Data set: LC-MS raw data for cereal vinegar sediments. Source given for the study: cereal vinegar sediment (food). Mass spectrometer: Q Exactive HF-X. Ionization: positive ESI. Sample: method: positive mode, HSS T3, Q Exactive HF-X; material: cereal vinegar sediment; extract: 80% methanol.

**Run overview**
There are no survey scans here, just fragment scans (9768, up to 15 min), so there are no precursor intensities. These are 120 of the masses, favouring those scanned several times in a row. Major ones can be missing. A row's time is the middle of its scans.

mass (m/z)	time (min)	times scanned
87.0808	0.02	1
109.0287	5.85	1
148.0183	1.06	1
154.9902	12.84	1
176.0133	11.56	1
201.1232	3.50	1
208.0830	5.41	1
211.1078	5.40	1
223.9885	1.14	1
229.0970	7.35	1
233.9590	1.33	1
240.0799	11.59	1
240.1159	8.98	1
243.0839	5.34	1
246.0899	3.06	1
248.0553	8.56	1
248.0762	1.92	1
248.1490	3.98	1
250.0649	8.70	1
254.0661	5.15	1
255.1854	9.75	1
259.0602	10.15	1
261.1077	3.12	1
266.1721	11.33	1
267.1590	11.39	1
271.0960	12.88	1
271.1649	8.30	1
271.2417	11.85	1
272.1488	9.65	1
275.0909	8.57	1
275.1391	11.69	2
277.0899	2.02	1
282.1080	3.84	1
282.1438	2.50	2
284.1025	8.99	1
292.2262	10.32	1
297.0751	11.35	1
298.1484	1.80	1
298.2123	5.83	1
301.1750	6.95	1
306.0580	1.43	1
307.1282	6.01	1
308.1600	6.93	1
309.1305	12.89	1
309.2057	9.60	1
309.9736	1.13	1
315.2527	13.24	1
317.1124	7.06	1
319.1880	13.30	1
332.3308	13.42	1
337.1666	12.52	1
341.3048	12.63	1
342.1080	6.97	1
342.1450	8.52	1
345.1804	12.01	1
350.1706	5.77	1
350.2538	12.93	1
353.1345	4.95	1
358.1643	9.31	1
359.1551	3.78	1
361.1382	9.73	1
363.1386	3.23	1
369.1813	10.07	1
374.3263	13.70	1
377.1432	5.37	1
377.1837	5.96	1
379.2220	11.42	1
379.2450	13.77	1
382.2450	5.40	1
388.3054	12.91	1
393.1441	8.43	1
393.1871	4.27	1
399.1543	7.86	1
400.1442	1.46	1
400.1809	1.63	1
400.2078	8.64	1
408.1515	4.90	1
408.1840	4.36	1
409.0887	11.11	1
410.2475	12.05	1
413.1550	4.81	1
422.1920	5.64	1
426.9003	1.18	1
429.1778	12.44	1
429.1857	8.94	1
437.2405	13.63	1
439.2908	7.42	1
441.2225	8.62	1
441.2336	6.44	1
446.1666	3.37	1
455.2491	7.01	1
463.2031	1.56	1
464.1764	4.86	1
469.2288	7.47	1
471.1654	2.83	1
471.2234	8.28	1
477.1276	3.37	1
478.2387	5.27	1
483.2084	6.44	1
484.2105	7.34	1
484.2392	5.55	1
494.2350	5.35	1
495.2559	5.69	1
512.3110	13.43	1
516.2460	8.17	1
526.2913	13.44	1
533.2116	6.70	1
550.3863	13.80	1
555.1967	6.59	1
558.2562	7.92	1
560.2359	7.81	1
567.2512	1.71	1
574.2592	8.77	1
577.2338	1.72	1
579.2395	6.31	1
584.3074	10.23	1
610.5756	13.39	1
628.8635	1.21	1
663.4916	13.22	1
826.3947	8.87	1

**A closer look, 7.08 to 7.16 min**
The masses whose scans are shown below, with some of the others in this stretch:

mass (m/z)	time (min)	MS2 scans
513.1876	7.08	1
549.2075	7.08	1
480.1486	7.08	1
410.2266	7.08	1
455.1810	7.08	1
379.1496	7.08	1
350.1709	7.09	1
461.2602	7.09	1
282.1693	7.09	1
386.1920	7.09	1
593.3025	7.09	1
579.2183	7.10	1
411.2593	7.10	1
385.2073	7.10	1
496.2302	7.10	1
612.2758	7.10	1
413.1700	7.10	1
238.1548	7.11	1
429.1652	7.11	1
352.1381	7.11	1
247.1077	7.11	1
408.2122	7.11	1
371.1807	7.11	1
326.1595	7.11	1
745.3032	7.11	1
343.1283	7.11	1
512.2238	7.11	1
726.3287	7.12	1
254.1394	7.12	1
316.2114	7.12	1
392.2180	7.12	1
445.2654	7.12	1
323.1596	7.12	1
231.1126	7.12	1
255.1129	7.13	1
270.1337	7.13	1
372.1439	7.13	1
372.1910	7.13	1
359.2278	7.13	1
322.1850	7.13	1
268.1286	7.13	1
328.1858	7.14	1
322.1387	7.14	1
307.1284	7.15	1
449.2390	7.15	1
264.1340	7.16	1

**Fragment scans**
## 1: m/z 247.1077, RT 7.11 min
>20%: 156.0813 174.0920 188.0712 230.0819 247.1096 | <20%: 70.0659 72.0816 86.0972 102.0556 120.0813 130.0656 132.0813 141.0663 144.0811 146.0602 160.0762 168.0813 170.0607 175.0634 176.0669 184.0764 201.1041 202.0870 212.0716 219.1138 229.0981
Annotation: The ion is C13H15N2O3+.
Annotated peaks: 102.0556 = C4H8NO2+ | 120.0813 = C8H10N+ | 130.0656 = C9H8N+ | 132.0813 = C9H10N+ | 141.0663 = C6H9N2O2+ | 144.0811 = C10H10N+ | 156.0813 = C11H10N+ (loss of C2H5NO3) | 160.0762 = C10H10NO+ (loss of C3H5NO2) | 168.0813 = C12H10N+ (loss of CH5NO3) | 170.0607 = C11H8NO+ (loss of C2H7NO2) | 174.0920 = C11H12NO+ (loss of C2H3NO2) | 184.0764 = C12H10NO+ (loss of CH5NO2) | 188.0712 = C11H10NO2+ (loss of C2H5NO) | 201.1041 = C12H13N2O+ (loss of CH2O2) | 202.0870 = C12H12NO2+ (loss of CH3NO) | 212.0716 = C13H10NO2+ (loss of H2O + NH3) | 219.1138 = C12H15N2O2+ (loss of CO) | 229.0981 = C13H13N2O2+ (loss of H2O) | 230.0819 = C13H12NO3+ (loss of NH3) | 247.1096 = precursor

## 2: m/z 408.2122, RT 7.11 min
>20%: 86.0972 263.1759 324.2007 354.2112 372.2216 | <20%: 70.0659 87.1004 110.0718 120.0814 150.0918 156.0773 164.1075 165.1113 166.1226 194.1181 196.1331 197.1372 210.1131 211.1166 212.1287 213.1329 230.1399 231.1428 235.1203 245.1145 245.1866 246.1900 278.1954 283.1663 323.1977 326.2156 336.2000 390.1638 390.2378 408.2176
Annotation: Low-mass fragments fit 164.1075 C10H14NO+, 150.0918 C9H12NO+, 110.0718 C5H8N3+, 86.0972 C5H12N+, 70.0659 C4H8N+. Commonly read as 86.0972 (leucine or isoleucine immonium), 70.0659 (proline immonium), though other structures fit. No confident formula. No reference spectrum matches.

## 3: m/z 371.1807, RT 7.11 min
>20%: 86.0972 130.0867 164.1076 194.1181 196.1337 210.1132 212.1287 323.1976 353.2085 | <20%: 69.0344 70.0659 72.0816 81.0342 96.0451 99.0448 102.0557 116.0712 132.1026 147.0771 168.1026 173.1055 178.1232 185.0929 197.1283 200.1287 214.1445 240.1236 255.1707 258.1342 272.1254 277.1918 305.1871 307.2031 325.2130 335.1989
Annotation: Losses from the precursor: C8H13NO5 to 168.1026. Ranked ion formulas (unconfirmed): C17H27N2O7+, score 0.51. If C17H27N2O7+: assigned product ions: 258.1342 C12H20NO5+, 255.1707 C13H23N2O3+, 240.1236 C12H18NO4+, 212.1287 C11H18NO3+, 210.1132 C11H16NO3+, 200.1287 C10H18NO3+, 197.1283 C10H17N2O2+, 196.1337 C11H18NO2+, 194.1181 C11H16NO2+, 185.0929 C8H13N2O3+, 178.1232 C11H16NO+, 168.1026 C9H14NO2+, 164.1076 C10H14NO+, 147.0771 C5H11N2O3+, 130.0867 C6H12NO2+, 116.0712 C5H10NO2+, 96.0451 C5H6NO+, 86.0972 C5H12N+, 81.0342 C5H5O+, 70.0659 C4H8N+. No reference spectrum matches.

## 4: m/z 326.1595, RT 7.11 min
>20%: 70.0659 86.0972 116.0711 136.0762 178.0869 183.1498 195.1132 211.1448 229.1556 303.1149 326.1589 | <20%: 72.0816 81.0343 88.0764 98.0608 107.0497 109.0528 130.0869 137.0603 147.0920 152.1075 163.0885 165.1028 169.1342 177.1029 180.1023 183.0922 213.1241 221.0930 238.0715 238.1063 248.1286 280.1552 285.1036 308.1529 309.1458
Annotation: Ion formula probably C16H24NO6+.
Annotated peaks: 70.0659 = C4H8N+ | 72.0816 = C4H10N+ | 81.0343 = C5H5O+ | 86.0972 = C5H12N+ | 88.0764 = C4H10NO+ | 98.0608 = C5H8NO+ | 107.0497 = C7H7O+ | 109.0528 = C6H7NO+• | 116.0711 = C5H10NO2+ | 130.0869 = C6H12NO2+ | 136.0762 = C8H10NO+ | 137.0603 = C8H9O2+ | 152.1075 = C9H14NO+ | 178.0869 = C10H12NO2+ | 180.1023 = C10H14NO2+ | 238.0715 = C11H12NO5+ (loss of C5H12O) | 248.1286 = C14H18NO3+ (loss of C2H6O3) | 280.1552 = C15H22NO4+ (loss of CH2O2) | 326.1589 = precursor

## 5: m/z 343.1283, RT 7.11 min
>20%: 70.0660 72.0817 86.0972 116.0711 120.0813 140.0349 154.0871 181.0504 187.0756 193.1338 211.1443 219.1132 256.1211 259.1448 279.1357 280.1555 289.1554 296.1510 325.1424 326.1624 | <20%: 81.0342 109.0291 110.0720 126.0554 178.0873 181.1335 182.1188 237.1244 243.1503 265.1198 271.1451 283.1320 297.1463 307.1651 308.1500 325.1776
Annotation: Low-mass fragments fit 154.0871 C8H12NO2+, 140.0349 C6H6NO3+, 126.0554 C6H8NO2+, 120.0813 C8H10N+, 116.0711 C5H10NO2+, 110.0720 C5H8N3+, 109.0291 C6H5O2+, 86.0972 C5H12N+, 81.0342 C5H5O+. Commonly read as 120.0813 (phenylalanine immonium), 110.0720 (histidine immonium), 86.0972 (leucine or isoleucine immonium), though other structures fit. No confident formula. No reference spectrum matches.

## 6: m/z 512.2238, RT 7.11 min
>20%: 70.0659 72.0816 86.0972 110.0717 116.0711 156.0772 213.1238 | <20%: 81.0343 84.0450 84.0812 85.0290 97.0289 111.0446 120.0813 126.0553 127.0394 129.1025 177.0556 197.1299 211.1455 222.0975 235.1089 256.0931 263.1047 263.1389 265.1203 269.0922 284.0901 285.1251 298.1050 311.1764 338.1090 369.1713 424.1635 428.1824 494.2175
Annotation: Low-mass fragments fit 156.0772 C6H10N3O2+, 129.1025 C6H13N2O+, 127.0394 C6H7O3+, 126.0553 C6H8NO2+, 120.0813 C8H10N+, 116.0711 C5H10NO2+, 111.0446 C6H7O2+, 110.0717 C5H8N3+, 97.0289 C5H5O2+, 86.0972 C5H12N+, 85.0290 C4H5O2+, 84.0812 C5H10N+, 84.0450 C4H6NO+, 81.0343 C5H5O+, 70.0659 C4H8N+. Commonly read as 110.0717 (histidine immonium), 86.0972 (leucine or isoleucine immonium), 70.0659 (proline immonium), though other structures fit. No confident formula. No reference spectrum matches.

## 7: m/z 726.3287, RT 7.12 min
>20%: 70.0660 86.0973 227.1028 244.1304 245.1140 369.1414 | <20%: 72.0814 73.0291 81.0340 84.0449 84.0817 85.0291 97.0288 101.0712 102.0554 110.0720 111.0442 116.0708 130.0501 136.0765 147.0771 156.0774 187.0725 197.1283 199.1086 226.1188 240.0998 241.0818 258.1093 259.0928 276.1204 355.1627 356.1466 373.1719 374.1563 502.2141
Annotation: Low-mass fragments fit 156.0774 C6H10N3O2+, 147.0771 C5H11N2O3+, 136.0765 C8H10NO+, 130.0501 C5H8NO3+, 116.0708 C5H10NO2+, 111.0442 C6H7O2+, 110.0720 C5H8N3+, 102.0554 C4H8NO2+, 101.0712 C4H9N2O+, 97.0288 C5H5O2+, 86.0973 C5H12N+, 85.0291 C4H5O2+, 84.0449 C4H6NO+, 81.0340 C5H5O+, 73.0291 C3H5O2+, 72.0814 C4H10N+, 70.0660 C4H8N+. Commonly read as 110.0720 (histidine immonium), 86.0973 (leucine or isoleucine immonium), 70.0660 (proline immonium), though other structures fit. No confident formula. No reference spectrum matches.

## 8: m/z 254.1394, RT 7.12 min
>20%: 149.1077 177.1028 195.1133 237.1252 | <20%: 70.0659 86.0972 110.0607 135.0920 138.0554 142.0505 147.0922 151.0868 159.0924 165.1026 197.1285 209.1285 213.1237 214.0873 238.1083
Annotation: Low-mass fragments fit 159.0924 C10H11N2+, 149.1077 C9H13N2+, 147.0922 C9H11N2+, 135.0920 C8H11N2+, 110.0607 C6H8NO+. No confident formula. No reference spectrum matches.

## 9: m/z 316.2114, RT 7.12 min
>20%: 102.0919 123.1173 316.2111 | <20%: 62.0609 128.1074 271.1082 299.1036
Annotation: Likely formula C16H29NO5 ([M+H]+, ion C16H30NO5+). Class: Fatty Acyls.
Annotated peaks: 62.0609 = C2H8NO+ | 102.0919 = C5H12NO+ | 123.1173 = C9H15+ | 316.2111 = precursor
Structure candidates for C16H29NO5 [M+H]+, most likely first: COC(=O)CCC(=O)OCCN1C(C)(C)CC(O)CC1(C)C: 0.11 | CC1(C)CC(OC(=O)CCCC(=O)O)CC(C)(C)N1CCO (in silico): 0.03 | COC(=O)CCC(=O)OC1CC(C)(C)N(CCO)C(C)(C)C1 (in silico): 0.03 | none of these: 0.83

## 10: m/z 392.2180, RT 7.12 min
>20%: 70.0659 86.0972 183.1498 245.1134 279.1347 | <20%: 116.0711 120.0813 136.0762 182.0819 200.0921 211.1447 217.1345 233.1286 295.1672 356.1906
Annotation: Likely formula C20H29N3O5 ([M+H]+, ion C20H30N3O5+).
Annotated peaks: 70.0659 = C4H8N+ | 86.0972 = C5H12N+ | 116.0711 = C5H10NO2+ | 120.0813 = C8H10N+ | 136.0762 = C8H10NO+ | 182.0819 = C9H12NO3+ | 183.1498 = C10H19N2O+ | 200.0921 = C9H14NO4+ | 211.1447 = C11H19N2O2+ | 217.1345 = C13H17N2O+ | 245.1134 = C10H17N2O5+ | 279.1347 = C14H19N2O4+ | 295.1672 = C15H23N2O4+ (loss of C5H7NO)
Structure candidates for C20H29N3O5 [M+H]+, most likely first: Pro-Ile-Tyr, CCC(C)C(NC(=O)C1CCCN1)C(=O)NC(Cc1ccc(O)cc1)C(=O)O: 0.25 | Pro-Leu-Tyr, CC(C)CC(NC(=O)C1CCCN1)C(=O)NC(Cc1ccc(O)cc1)C(=O)O: 0.06 | none of these: 0.69

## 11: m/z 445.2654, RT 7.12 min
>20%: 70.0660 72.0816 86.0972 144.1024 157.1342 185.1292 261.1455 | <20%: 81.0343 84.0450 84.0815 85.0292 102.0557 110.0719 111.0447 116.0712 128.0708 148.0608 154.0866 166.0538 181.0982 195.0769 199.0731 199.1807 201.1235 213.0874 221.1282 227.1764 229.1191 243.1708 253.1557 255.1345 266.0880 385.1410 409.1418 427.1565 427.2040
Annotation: Ion formula probably C20H37N4O7+.
Annotated peaks: 70.0660 = C4H8N+ | 72.0816 = C4H10N+ | 81.0343 = C5H5O+ | 84.0450 = C4H6NO+ | 84.0815 = C5H10N+ | 85.0292 = C4H5O2+ | 86.0972 = C5H12N+ | 110.0719 = C5H8N3+ | 111.0447 = C6H7O2+ | 116.0712 = C5H10NO2+ | 128.0708 = C6H10NO2+ | 144.1024 = C7H14NO2+ | 148.0608 = C5H10NO4+ | 154.0866 = C8H12NO2+ | 157.1342 = C8H17N2O+ | 181.0982 = C9H13N2O2+ | 185.1292 = C9H17N2O2+ | 195.0769 = C9H11N2O3+ | 199.0731 = C8H11N2O4+ | 199.1807 = C11H23N2O+ | 201.1235 = C9H17N2O3+ | 213.0874 = C9H13N2O4+ | 227.1764 = C12H23N2O2+ | 229.1191 = C10H17N2O4+ | 243.1708 = C12H23N2O3+ | 253.1557 = C13H21N2O3+ | 255.1345 = C12H19N2O4+ | 261.1455 = C11H21N2O5+

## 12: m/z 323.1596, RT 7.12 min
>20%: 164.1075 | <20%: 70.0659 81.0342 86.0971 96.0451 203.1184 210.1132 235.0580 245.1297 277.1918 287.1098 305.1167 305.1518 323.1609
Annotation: Likely formula C16H22N2O5 ([M+H]+, ion C16H23N2O5+).
Annotated peaks: 96.0451 = C5H6NO+ | 164.1075 = C10H14NO+ | 203.1184 = C12H15N2O+ | 210.1132 = C11H16NO3+ | 245.1297 = C14H17N2O2+ (loss of C2H6O3) | 305.1518 = C16H21N2O4+ (loss of H2O) | 323.1609 = precursor

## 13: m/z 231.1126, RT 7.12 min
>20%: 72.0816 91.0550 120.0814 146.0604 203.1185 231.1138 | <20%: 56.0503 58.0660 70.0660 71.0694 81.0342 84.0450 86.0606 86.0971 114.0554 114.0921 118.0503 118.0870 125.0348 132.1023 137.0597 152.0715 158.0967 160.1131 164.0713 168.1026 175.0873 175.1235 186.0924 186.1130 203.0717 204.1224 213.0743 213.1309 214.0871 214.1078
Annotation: Likely formula C13H14N2O2 ([M+H]+, ion C13H15N2O2+).
Annotated peaks: 56.0503 = C3H6N+ | 58.0660 = C3H8N+ | 70.0660 = C4H8N+ | 72.0816 = C4H10N+ | 84.0450 = C4H6NO+ | 86.0606 = C4H8NO+ | 91.0550 = C7H7+ | 114.0554 = C5H8NO2+ | 120.0814 = C8H10N+ | 125.0348 = C5H5N2O2+ | 146.0604 = C9H8NO+ (loss of C4H7NO) | 152.0715 = C8H10NO2+ (loss of C5H5N) | 158.0967 = C11H12N+ (loss of C2H3NO2) | 160.1131 = C11H14N+ (loss of C2HNO2) | 175.0873 = C10H11N2O+ (loss of C3H4O) | 175.1235 = C11H15N2+ (loss of C2O2) | 186.0924 = C12H12NO+ (loss of CH3NO) | 203.1185 = C12H15N2O+ (loss of CO) | 214.0871 = C13H12NO2+ (loss of NH3) | 231.1138 = precursor

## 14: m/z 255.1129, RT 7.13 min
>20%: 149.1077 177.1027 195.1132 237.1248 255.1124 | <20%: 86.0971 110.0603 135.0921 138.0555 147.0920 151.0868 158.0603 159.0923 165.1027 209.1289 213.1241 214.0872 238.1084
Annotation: Low-mass fragments fit 149.1077 C9H13N2+, 147.0920 C9H11N2+, 135.0921 C8H11N2+. No confident formula. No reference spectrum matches.

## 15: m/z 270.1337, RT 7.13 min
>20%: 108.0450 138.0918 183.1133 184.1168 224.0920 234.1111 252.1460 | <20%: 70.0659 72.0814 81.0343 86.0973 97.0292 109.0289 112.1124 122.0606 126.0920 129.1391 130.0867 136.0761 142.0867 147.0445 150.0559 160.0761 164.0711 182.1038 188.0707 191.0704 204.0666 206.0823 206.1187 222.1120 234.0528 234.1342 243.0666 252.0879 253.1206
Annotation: Ion formula probably C13H20NO5+. A better scan would help confirm this.

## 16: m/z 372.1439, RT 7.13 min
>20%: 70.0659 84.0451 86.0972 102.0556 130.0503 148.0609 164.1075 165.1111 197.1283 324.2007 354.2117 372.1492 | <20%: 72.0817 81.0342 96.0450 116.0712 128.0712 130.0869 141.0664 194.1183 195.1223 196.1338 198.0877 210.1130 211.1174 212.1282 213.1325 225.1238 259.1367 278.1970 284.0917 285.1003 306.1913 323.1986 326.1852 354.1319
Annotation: Likely formula C20H21NO6 ([M+H]+, ion C20H22NO6+).
Annotated peaks: 70.0659 = C4H8N+ | 72.0817 = C4H10N+ | 81.0342 = C5H5O+ | 84.0451 = C4H6NO+ | 86.0972 = C5H12N+ | 96.0450 = C5H6NO+ | 102.0556 = C4H8NO2+ | 116.0712 = C5H10NO2+ | 128.0712 = C6H10NO2+ | 130.0503 = C5H8NO3+ | 130.0869 = C6H12NO2+ | 148.0609 = C5H10NO4+ | 164.1075 = C10H14NO+ | 194.1183 = C11H16NO2+ | 210.1130 = C11H16NO3+ | 372.1492 = precursor
Structure candidates for C20H21NO6 [M+H]+, most likely first: O=C(O)CCC(NC(=O)Cc1ccc(OCc2ccccc2)cc1)C(=O)O (in silico): 0.11 | none of these: 0.89

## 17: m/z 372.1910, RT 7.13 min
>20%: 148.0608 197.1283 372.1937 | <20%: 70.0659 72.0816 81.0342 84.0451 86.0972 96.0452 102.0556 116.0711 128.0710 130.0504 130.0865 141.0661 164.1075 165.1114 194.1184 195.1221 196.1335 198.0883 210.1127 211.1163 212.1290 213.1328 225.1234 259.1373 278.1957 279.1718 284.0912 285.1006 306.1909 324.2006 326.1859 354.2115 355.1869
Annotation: Low-mass fragments fit 164.1075 C10H14NO+, 148.0608 C5H10NO4+, 141.0661 C6H9N2O2+, 130.0865 C6H12NO2+, 130.0504 C5H8NO3+, 128.0710 C6H10NO2+, 116.0711 C5H10NO2+, 102.0556 C4H8NO2+, 96.0452 C5H6NO+, 86.0972 C5H12N+, 84.0451 C4H6NO+, 81.0342 C5H5O+, 72.0816 C4H10N+, 70.0659 C4H8N+. Commonly read as 86.0972 (leucine or isoleucine immonium), 84.0451 (glutamate or glutamine fragment), 70.0659 (proline immonium), though other structures fit. No confident formula. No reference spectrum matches.

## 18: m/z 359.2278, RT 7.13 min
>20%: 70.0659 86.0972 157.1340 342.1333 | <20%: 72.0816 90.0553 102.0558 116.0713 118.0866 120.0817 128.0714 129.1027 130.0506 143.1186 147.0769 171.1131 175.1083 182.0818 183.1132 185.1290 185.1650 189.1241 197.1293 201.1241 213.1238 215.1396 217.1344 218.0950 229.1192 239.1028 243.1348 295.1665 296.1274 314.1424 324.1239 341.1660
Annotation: Ion formula probably C16H31N4O5+. A better scan would help confirm this.
Annotated peaks: 70.0659 = C4H8N+ | 72.0816 = C4H10N+ | 86.0972 = C5H12N+ | 90.0553 = C3H8NO2+ | 102.0558 = C4H8NO2+ | 116.0713 = C5H10NO2+ | 120.0817 = C8H10N+ | 128.0714 = C6H10NO2+ | 129.1027 = C6H13N2O+ | 130.0506 = C5H8NO3+ | 143.1186 = C7H15N2O+ | 147.0769 = C5H11N2O3+ | 157.1340 = C8H17N2O+ | 171.1131 = C8H15N2O2+ | 175.1083 = C7H15N2O3+ | 182.0818 = C9H12NO3+ | 183.1132 = C9H15N2O2+ | 185.1290 = C9H17N2O2+ | 185.1650 = C10H21N2O+ | 189.1241 = C8H17N2O3+ | 197.1293 = C10H17N2O2+ | 201.1241 = C9H17N2O3+ | 213.1238 = C10H17N2O3+ | 215.1396 = C10H19N2O3+ | 217.1344 = C13H17N2O+ | 229.1192 = C10H17N2O4+ | 243.1348 = C11H19N2O4+ | 295.1665 = C15H23N2O4+
Structure candidates for C16H30N4O5 [M+H]+, most likely first: CC(C)CC(N)C(=O)NC(C)C(=O)NCC(=O)NC(C(=O)O)C(C)C: 0.11 | none of these: 0.89

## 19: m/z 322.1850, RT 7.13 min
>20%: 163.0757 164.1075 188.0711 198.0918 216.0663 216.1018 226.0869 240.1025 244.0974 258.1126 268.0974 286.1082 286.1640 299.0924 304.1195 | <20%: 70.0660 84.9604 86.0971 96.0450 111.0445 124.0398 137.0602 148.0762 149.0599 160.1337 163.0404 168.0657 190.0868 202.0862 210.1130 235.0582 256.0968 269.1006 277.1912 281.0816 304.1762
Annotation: Losses from the precursor: H2O to 304.1762. Low-mass fragments fit 164.1075 C10H14NO+, 160.1337 C8H18NO2+, 124.0398 C6H6NO2+, 111.0445 C6H7O2+, 96.0450 C5H6NO+, 86.0971 C5H12N+. No confident formula. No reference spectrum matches.

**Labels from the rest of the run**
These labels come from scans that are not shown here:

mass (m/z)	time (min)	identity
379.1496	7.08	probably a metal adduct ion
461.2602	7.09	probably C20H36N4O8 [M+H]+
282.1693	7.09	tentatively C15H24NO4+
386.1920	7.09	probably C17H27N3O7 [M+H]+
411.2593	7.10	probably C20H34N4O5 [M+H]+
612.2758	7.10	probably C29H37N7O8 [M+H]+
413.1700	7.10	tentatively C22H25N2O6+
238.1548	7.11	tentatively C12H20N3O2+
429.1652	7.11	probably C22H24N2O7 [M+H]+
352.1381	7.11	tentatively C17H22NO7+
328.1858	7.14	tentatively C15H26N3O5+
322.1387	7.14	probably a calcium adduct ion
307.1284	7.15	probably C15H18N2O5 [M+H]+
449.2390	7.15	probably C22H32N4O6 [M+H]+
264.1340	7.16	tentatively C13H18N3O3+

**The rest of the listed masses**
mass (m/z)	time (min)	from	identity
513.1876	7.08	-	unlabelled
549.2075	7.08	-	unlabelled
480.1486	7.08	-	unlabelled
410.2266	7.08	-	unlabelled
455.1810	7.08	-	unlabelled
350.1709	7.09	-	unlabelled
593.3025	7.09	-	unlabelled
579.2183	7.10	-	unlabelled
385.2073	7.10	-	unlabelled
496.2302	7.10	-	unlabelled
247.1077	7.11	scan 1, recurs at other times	C13H15N2O3+ (perhaps background, or a peak's tail)
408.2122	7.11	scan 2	unlabelled
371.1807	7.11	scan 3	unlabelled
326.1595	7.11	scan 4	tentatively C16H24NO6+
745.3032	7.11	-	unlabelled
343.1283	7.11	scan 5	unlabelled
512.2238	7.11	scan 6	unlabelled
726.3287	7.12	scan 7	unlabelled
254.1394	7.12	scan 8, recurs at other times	unlabelled (perhaps background, or a peak's tail)
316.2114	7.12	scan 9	probably C16H29NO5 [M+H]+
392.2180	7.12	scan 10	probably C20H29N3O5 [M+H]+
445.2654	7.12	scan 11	tentatively C20H37N4O7+
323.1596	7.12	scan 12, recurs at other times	probably C16H22N2O5 [M+H]+ (perhaps background, or a peak's tail)
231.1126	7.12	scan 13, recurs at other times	probably C13H14N2O2 [M+H]+ (perhaps background, or a peak's tail)
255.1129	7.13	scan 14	unlabelled
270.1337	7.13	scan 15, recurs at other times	tentatively C13H20NO5+ (perhaps background, or a peak's tail)
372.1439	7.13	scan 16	probably C20H21NO6 [M+H]+
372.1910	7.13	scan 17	unlabelled
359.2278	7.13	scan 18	tentatively C16H31N4O5+
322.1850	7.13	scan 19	unlabelled
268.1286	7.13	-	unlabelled